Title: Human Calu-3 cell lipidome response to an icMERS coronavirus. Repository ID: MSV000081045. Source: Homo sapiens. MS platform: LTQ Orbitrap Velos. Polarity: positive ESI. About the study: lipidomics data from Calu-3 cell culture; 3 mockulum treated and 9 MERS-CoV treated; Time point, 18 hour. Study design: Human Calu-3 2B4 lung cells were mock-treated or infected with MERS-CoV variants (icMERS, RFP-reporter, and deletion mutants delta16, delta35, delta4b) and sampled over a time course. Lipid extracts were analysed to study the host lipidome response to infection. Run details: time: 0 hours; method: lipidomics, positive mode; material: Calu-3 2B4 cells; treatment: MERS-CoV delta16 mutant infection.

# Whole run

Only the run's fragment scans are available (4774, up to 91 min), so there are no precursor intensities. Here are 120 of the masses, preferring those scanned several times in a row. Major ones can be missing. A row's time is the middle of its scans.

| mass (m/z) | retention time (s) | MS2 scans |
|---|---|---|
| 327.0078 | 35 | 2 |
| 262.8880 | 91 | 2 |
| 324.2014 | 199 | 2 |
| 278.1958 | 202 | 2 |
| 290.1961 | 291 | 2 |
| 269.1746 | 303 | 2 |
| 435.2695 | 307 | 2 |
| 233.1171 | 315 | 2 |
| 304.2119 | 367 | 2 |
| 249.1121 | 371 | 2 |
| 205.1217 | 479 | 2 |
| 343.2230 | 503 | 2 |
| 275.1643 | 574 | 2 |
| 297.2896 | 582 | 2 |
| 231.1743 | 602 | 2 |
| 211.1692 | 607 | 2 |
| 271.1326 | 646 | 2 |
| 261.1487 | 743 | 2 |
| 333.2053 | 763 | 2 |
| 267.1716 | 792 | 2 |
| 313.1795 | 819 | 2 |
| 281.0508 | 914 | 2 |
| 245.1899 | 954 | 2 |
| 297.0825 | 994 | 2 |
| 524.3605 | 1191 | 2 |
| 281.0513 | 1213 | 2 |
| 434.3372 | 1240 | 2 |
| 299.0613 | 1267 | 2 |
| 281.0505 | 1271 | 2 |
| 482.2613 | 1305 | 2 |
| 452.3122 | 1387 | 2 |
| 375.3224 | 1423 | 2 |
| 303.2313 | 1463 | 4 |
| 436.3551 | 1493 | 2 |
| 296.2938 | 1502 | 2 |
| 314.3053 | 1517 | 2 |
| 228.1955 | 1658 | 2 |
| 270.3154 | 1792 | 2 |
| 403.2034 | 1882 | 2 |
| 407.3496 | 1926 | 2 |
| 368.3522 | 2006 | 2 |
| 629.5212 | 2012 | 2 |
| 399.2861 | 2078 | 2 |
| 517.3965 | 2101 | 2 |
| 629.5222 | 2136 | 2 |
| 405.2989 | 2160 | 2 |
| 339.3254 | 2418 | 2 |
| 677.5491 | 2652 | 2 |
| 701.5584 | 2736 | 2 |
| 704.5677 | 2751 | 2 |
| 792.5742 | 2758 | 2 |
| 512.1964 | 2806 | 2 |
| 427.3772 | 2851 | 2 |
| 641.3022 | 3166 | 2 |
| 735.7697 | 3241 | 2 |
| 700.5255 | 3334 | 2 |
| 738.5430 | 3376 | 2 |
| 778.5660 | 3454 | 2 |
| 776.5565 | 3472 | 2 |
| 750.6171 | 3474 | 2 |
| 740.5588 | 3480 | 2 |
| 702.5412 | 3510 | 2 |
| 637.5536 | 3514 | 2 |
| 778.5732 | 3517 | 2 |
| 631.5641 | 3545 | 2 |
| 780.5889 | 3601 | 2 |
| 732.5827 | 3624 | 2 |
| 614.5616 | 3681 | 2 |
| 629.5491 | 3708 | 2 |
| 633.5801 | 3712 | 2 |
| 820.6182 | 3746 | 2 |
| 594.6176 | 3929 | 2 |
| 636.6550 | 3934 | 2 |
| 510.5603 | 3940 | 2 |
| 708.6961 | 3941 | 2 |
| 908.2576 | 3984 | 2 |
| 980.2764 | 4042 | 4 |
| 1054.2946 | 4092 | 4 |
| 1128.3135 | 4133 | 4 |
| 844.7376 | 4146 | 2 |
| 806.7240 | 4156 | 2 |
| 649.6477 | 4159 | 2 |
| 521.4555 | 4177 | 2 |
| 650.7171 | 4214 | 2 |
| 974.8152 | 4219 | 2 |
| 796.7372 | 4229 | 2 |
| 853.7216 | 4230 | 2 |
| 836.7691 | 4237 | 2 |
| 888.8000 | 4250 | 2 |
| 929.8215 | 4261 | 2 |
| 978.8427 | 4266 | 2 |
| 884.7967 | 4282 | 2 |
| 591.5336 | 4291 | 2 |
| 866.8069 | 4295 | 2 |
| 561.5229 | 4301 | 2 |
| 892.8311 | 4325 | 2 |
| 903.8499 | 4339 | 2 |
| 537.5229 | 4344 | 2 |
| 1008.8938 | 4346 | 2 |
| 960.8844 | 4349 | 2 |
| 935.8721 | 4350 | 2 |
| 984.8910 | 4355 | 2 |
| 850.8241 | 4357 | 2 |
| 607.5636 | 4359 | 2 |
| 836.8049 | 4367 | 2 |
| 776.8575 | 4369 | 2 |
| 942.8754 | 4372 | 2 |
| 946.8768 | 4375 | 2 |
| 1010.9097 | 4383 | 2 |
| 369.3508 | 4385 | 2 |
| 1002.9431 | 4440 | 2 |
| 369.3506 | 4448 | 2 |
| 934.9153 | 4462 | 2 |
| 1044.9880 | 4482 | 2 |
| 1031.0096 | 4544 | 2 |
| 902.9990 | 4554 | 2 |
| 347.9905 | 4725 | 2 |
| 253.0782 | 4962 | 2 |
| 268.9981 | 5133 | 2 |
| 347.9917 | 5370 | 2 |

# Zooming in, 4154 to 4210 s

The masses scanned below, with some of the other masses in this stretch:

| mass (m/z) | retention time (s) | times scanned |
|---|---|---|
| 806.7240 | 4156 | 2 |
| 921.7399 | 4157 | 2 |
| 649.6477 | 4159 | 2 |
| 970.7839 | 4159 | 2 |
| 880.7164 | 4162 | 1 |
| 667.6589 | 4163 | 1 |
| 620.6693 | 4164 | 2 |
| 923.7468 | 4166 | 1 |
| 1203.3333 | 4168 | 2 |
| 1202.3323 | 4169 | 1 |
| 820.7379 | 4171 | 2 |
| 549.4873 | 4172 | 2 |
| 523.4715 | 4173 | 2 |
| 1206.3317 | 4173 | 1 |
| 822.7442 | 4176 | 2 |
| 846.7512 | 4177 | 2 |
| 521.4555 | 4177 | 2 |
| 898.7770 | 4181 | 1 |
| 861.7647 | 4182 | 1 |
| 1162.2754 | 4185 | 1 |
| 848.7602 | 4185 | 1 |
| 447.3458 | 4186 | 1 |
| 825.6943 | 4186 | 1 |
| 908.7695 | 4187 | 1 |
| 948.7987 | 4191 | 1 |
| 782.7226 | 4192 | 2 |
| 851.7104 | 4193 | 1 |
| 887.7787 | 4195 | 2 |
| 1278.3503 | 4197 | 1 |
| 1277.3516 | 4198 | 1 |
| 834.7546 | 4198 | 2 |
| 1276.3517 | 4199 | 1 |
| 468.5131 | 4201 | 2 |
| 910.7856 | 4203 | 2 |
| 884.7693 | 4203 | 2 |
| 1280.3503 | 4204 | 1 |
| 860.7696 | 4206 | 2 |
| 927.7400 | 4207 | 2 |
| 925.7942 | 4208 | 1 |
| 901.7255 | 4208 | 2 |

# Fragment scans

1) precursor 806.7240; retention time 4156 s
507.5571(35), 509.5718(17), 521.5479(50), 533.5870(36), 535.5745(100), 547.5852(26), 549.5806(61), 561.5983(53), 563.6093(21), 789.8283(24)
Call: Ion formula C50H96NO6+; adduct and structure open. A better scan would help confirm this.

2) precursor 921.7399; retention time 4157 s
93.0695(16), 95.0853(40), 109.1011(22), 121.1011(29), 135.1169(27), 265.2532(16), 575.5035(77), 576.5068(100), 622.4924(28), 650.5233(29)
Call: By mass alone: 135.1169 C10H15+, 121.1011 C9H13+, 109.1011 C8H13+, 95.0853 C7H11+, 93.0695 C7H9+.

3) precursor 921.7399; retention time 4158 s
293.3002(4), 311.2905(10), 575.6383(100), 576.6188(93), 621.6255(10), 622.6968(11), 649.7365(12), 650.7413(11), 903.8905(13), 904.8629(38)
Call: Ion formula probably C54H102N2O7P+. Another ion of the same compound would help confirm this. Estimated probability 0.61.

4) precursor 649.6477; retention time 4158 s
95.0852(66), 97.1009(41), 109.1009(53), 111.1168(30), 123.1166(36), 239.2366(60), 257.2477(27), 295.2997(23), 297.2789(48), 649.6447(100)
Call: Formula candidates: C43H85O3+, score 0.86. If right, neutral C43H84O3, [M+H]+. Assuming C43H85O3+: fragment formulas: 297.2789 C19H37O2+, 295.2997 C20H39O+, 257.2477 C16H33O2+, 239.2366 C16H31O+, 123.1166 C9H15+, 111.1168 C8H15+, 109.1009 C8H13+, 97.1009 C7H13+, 95.0852 C7H11+.

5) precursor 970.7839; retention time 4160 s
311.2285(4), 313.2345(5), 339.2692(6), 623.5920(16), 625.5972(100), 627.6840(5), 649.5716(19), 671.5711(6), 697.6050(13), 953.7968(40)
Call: Ion formula probably C63H104NO6+. Estimated probability 0.85. Likely class: Glycerolipids. A better scan would help confirm this.
Peak formulas, by exact mass: 339.2692: C24H35O+; 649.5716: C48H73+

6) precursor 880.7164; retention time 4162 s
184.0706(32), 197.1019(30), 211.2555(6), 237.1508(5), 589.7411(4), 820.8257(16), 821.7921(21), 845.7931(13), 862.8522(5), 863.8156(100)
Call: Ion formula probably C52H99NO7P+. A better scan would help confirm this. Much of the strong signal is not assigned to this ion.

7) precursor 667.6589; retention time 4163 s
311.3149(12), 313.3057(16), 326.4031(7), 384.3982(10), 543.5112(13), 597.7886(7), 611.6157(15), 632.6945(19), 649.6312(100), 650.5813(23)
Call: Ion formula probably C43H87O4+. A better scan would help confirm this. Much of the strong signal is not assigned to this ion.

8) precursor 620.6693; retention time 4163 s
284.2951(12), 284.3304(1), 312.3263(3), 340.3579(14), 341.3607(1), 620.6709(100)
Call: Ion formula probably C42H86NO+. Estimated probability 0.67.
Peak formulas, by exact mass: 284.2951: C18H38NO+; 284.3304: C19H42N+; 312.3263: C20H42NO+; 340.3579: C22H46NO+; 620.6709: C42H86NO+ (precursor)

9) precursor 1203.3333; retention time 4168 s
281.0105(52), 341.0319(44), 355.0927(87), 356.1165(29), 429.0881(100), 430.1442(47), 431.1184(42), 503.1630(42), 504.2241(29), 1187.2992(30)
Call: Likely siloxane background ion. A better scan would help confirm this. Estimated probability 0.93.

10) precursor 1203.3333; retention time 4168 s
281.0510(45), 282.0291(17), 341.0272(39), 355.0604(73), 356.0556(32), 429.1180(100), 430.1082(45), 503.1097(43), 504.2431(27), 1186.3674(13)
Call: Likely siloxane background ion. A better scan would help confirm this. Estimated probability 0.93.

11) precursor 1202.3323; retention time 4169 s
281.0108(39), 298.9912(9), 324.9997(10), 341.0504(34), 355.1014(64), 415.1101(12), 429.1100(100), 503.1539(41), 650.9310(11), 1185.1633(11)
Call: Likely siloxane background ion. A better scan would help confirm this. Estimated probability 0.93.

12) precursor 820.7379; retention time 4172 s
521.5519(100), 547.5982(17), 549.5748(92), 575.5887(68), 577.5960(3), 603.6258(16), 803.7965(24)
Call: Ion formula C51H98NO6+; adduct and structure open. A better scan would help confirm this.

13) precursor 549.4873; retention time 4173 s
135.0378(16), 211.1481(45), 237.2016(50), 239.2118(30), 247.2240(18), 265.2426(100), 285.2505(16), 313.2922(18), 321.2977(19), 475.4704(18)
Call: Ion formula C35H65O4+; adduct and structure open. A better scan would help confirm this.

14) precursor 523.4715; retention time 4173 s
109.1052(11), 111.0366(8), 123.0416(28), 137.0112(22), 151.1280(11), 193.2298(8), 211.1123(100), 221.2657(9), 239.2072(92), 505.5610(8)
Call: Ion formula C33H63O4+; adduct and structure open. A better scan would help confirm this.

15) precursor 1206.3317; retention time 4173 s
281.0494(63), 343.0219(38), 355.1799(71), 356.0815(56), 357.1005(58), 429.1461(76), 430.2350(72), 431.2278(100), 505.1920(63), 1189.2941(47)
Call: Likely siloxane background ion. A better scan would help confirm this. Estimated probability 0.93.

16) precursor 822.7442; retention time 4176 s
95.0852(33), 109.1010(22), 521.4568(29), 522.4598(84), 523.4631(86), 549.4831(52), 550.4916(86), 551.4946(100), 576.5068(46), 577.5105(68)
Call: Ion formula probably C51H98NO6+. What was isolated is the M+2 isotope of that ion.

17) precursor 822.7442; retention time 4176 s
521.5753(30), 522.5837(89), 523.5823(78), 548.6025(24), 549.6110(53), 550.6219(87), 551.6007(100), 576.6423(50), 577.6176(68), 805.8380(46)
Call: Ion formula probably C51H98NO6+. What was isolated is the M+2 isotope of that ion.

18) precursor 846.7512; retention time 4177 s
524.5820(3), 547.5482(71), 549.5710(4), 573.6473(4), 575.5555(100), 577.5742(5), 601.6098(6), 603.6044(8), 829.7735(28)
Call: Ion formula probably C53H100NO6+. A better scan would help confirm this.

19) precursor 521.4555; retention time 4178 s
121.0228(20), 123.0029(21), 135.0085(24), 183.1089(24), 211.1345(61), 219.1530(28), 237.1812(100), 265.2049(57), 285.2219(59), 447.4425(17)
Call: Ion formula C33H61O4+; adduct and structure open. A better scan would help confirm this.

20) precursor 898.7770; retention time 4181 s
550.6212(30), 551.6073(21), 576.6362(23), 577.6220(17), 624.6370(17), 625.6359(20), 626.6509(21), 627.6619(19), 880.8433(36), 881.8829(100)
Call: Ion formula probably C57H102NO6+. What was isolated is the M+2 isotope of that ion.

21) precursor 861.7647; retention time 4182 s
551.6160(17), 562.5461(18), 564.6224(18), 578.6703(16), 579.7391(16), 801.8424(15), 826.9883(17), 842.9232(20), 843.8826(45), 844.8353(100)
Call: Ion formula probably C53H101N2O6+. Another ion of the same compound would help confirm this.

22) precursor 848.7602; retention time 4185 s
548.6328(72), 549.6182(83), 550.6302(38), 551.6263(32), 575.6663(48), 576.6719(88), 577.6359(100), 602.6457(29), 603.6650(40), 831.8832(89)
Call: Ion formula C53H100NO6+; adduct and structure open. What was isolated is the M+2 isotope of that ion.

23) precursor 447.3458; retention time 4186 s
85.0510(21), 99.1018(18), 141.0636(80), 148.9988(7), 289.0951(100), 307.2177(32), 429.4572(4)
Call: Ion formula probably C28H47O4+. A better scan would help confirm this. Much of the strong signal is not assigned to this ion.

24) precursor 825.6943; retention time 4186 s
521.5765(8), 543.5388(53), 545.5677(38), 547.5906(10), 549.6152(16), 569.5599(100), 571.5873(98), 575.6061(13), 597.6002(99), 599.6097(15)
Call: Ion formula probably C51H94NaO6+. A better scan would help confirm this.

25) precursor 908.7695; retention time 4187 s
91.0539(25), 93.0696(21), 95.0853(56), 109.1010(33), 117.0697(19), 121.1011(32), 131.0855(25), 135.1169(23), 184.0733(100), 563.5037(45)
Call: Formula C58H98O6 ([M+NH4]+), rings plus double bonds: 10. No structure assigned.
Peak formulas, by exact mass: 91.0539: C7H7+; 93.0696: C7H9+; 95.0853: C7H11+; 109.1010: C8H13+; 117.0697: C9H9+; 121.1011: C9H13+; 131.0855: C10H11+; 135.1169: C10H15+; 563.5037: C36H67O4+

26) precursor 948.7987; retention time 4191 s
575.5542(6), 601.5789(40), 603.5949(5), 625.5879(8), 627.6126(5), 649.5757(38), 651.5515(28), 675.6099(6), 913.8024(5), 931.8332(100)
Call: Ion formula probably C61H106NO6+.

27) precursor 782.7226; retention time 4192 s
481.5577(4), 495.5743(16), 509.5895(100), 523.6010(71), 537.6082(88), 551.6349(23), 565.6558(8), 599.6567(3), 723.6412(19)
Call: Ion formula probably C48H96NO6+. A better scan would help confirm this.

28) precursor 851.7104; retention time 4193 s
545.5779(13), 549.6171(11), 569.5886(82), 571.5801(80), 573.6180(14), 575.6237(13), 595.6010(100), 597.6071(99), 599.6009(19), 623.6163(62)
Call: C53H96NaO6+; most likely C53H96O6 as [M+Na]+. No structure assigned. A better scan would help confirm this. Estimated probability 0.90.
Peak formulas, by exact mass: 569.5886: C37H77O3+; 595.6010: C39H79O3+

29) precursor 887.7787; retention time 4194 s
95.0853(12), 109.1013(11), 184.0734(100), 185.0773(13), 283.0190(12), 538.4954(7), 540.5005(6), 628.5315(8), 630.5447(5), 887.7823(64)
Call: By mass alone: 109.1013 C8H13+, 95.0853 C7H11+.

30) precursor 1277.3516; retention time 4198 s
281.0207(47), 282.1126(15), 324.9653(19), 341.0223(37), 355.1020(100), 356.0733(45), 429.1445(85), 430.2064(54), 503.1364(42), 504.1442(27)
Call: Likely siloxane background ion. A better scan would help confirm this. Estimated probability 0.93.

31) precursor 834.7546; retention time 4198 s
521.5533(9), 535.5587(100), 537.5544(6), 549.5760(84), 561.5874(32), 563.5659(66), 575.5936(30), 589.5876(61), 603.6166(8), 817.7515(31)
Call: Ion formula C52H100NO6+; adduct and structure open. A better scan would help confirm this.

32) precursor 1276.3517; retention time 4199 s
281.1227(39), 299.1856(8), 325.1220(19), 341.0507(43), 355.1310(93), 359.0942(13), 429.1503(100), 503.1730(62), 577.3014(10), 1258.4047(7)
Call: Likely siloxane background ion. A better scan would help confirm this. Estimated probability 0.93.

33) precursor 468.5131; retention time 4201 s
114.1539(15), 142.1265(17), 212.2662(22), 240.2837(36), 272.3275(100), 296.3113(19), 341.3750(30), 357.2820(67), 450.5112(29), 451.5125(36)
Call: Ion formula C31H66NO+; adduct and structure open. A better scan would help confirm this. Much of the strong signal is not assigned to this ion.

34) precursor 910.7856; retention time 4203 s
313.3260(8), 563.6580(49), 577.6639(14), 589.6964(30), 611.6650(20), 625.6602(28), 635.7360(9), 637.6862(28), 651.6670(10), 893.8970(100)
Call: Ion formula probably C58H104NO6+.

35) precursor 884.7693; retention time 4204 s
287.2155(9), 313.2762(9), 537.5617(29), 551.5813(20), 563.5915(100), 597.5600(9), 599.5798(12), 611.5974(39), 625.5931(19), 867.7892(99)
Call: Ion formula probably C56H102NO6+. Much of the strong signal is not assigned to this ion.

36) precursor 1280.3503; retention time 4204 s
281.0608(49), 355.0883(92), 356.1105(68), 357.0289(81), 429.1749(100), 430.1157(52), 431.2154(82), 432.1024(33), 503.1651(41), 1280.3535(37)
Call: Likely siloxane background ion. A better scan would help confirm this. Estimated probability 0.93.

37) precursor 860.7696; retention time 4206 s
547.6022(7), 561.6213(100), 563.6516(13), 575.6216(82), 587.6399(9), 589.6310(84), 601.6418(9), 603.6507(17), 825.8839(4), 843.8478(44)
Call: Ion formula C54H102NO6+; adduct and structure open. A better scan would help confirm this.

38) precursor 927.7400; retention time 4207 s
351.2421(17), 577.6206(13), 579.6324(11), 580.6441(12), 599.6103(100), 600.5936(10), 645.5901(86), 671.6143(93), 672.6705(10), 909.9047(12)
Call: Ion formula probably C59H100NaO6+.
Peak formulas, by exact mass: 671.6143: C48H79O+

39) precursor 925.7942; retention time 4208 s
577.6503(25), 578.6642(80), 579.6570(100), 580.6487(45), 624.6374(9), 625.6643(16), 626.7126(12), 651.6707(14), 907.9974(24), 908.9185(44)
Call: Ion formula probably C58H105N2O6+. Another ion of the same compound would help confirm this.

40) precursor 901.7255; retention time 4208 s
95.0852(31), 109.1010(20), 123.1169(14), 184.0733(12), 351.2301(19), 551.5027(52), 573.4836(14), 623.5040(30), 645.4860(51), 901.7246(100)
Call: Ion formula probably C57H98NaO6+.
Peak formulas, by exact mass: 95.0852: C7H11+; 109.1010: C8H13+; 123.1169: C9H15+; 573.4836: C35H66NaO4+; 623.5040: C41H67O4+; 645.4860: C41H66NaO4+; 901.7246: C57H98NaO6+ (precursor)

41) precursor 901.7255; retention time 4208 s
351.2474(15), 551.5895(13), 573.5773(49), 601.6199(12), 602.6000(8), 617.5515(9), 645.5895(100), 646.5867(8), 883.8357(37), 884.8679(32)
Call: Ion formula C57H98NaO6+; adduct and structure open. A better scan would help confirm this.

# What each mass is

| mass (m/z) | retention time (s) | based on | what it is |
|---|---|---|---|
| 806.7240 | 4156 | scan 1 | probably C50H96NO6+ |
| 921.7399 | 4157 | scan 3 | tentatively C54H102N2O7P+ |
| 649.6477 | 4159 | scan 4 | unassigned |
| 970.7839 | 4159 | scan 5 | tentatively C63H104NO6+ |
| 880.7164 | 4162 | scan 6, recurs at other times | tentatively C52H99NO7P+ (the spectrum may be mixed) (perhaps background, or a peak's tail) |
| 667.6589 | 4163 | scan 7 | tentatively C43H87O4+ (the spectrum may be mixed) |
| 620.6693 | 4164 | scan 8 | tentatively C42H86NO+ |
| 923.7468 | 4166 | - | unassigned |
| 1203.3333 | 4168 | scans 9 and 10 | probably a siloxane background ion |
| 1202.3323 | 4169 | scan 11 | probably a siloxane background ion |
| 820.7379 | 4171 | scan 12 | probably C51H98NO6+ |
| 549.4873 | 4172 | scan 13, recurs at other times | probably C35H65O4+ (perhaps background, or a peak's tail) |
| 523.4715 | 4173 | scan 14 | probably C33H63O4+ |
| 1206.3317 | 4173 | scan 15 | probably a siloxane background ion |
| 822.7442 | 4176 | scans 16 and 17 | perhaps an isotope peak of C51H98NO6+ |
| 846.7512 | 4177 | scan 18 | tentatively C53H100NO6+ |
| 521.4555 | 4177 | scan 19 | probably C33H61O4+ |
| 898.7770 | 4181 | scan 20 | perhaps an isotope peak of C57H102NO6+ |
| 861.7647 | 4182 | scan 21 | tentatively C53H101N2O6+ |
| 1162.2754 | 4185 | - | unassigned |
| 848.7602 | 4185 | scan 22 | perhaps an isotope peak of C53H100NO6+ |
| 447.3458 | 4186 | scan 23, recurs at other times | tentatively C28H47O4+ (the spectrum may be mixed) (perhaps background, or a peak's tail) |
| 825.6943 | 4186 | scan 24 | tentatively C51H94NaO6+ |
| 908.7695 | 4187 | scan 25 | probably C58H98O6 [M+NH4]+ |
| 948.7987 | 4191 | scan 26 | tentatively C61H106NO6+ |
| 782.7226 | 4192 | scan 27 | tentatively C48H96NO6+ |
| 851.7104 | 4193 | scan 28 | probably C53H96O6 [M+Na]+ |
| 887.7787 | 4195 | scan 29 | unassigned |
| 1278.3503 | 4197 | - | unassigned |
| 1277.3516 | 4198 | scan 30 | probably a siloxane background ion |
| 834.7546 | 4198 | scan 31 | probably C52H100NO6+ |
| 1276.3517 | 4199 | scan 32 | probably a siloxane background ion |
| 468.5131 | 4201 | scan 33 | probably C31H66NO+ (the spectrum may be mixed) |
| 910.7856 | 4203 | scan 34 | tentatively C58H104NO6+ |
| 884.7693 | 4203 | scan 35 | tentatively C56H102NO6+ (the spectrum may be mixed) |
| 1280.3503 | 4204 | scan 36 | probably a siloxane background ion |
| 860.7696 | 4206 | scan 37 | probably C54H102NO6+ |
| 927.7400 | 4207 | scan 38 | tentatively C59H100NaO6+ |
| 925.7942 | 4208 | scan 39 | tentatively C58H105N2O6+ |
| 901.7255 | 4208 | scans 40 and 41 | tentatively C57H98NaO6+ |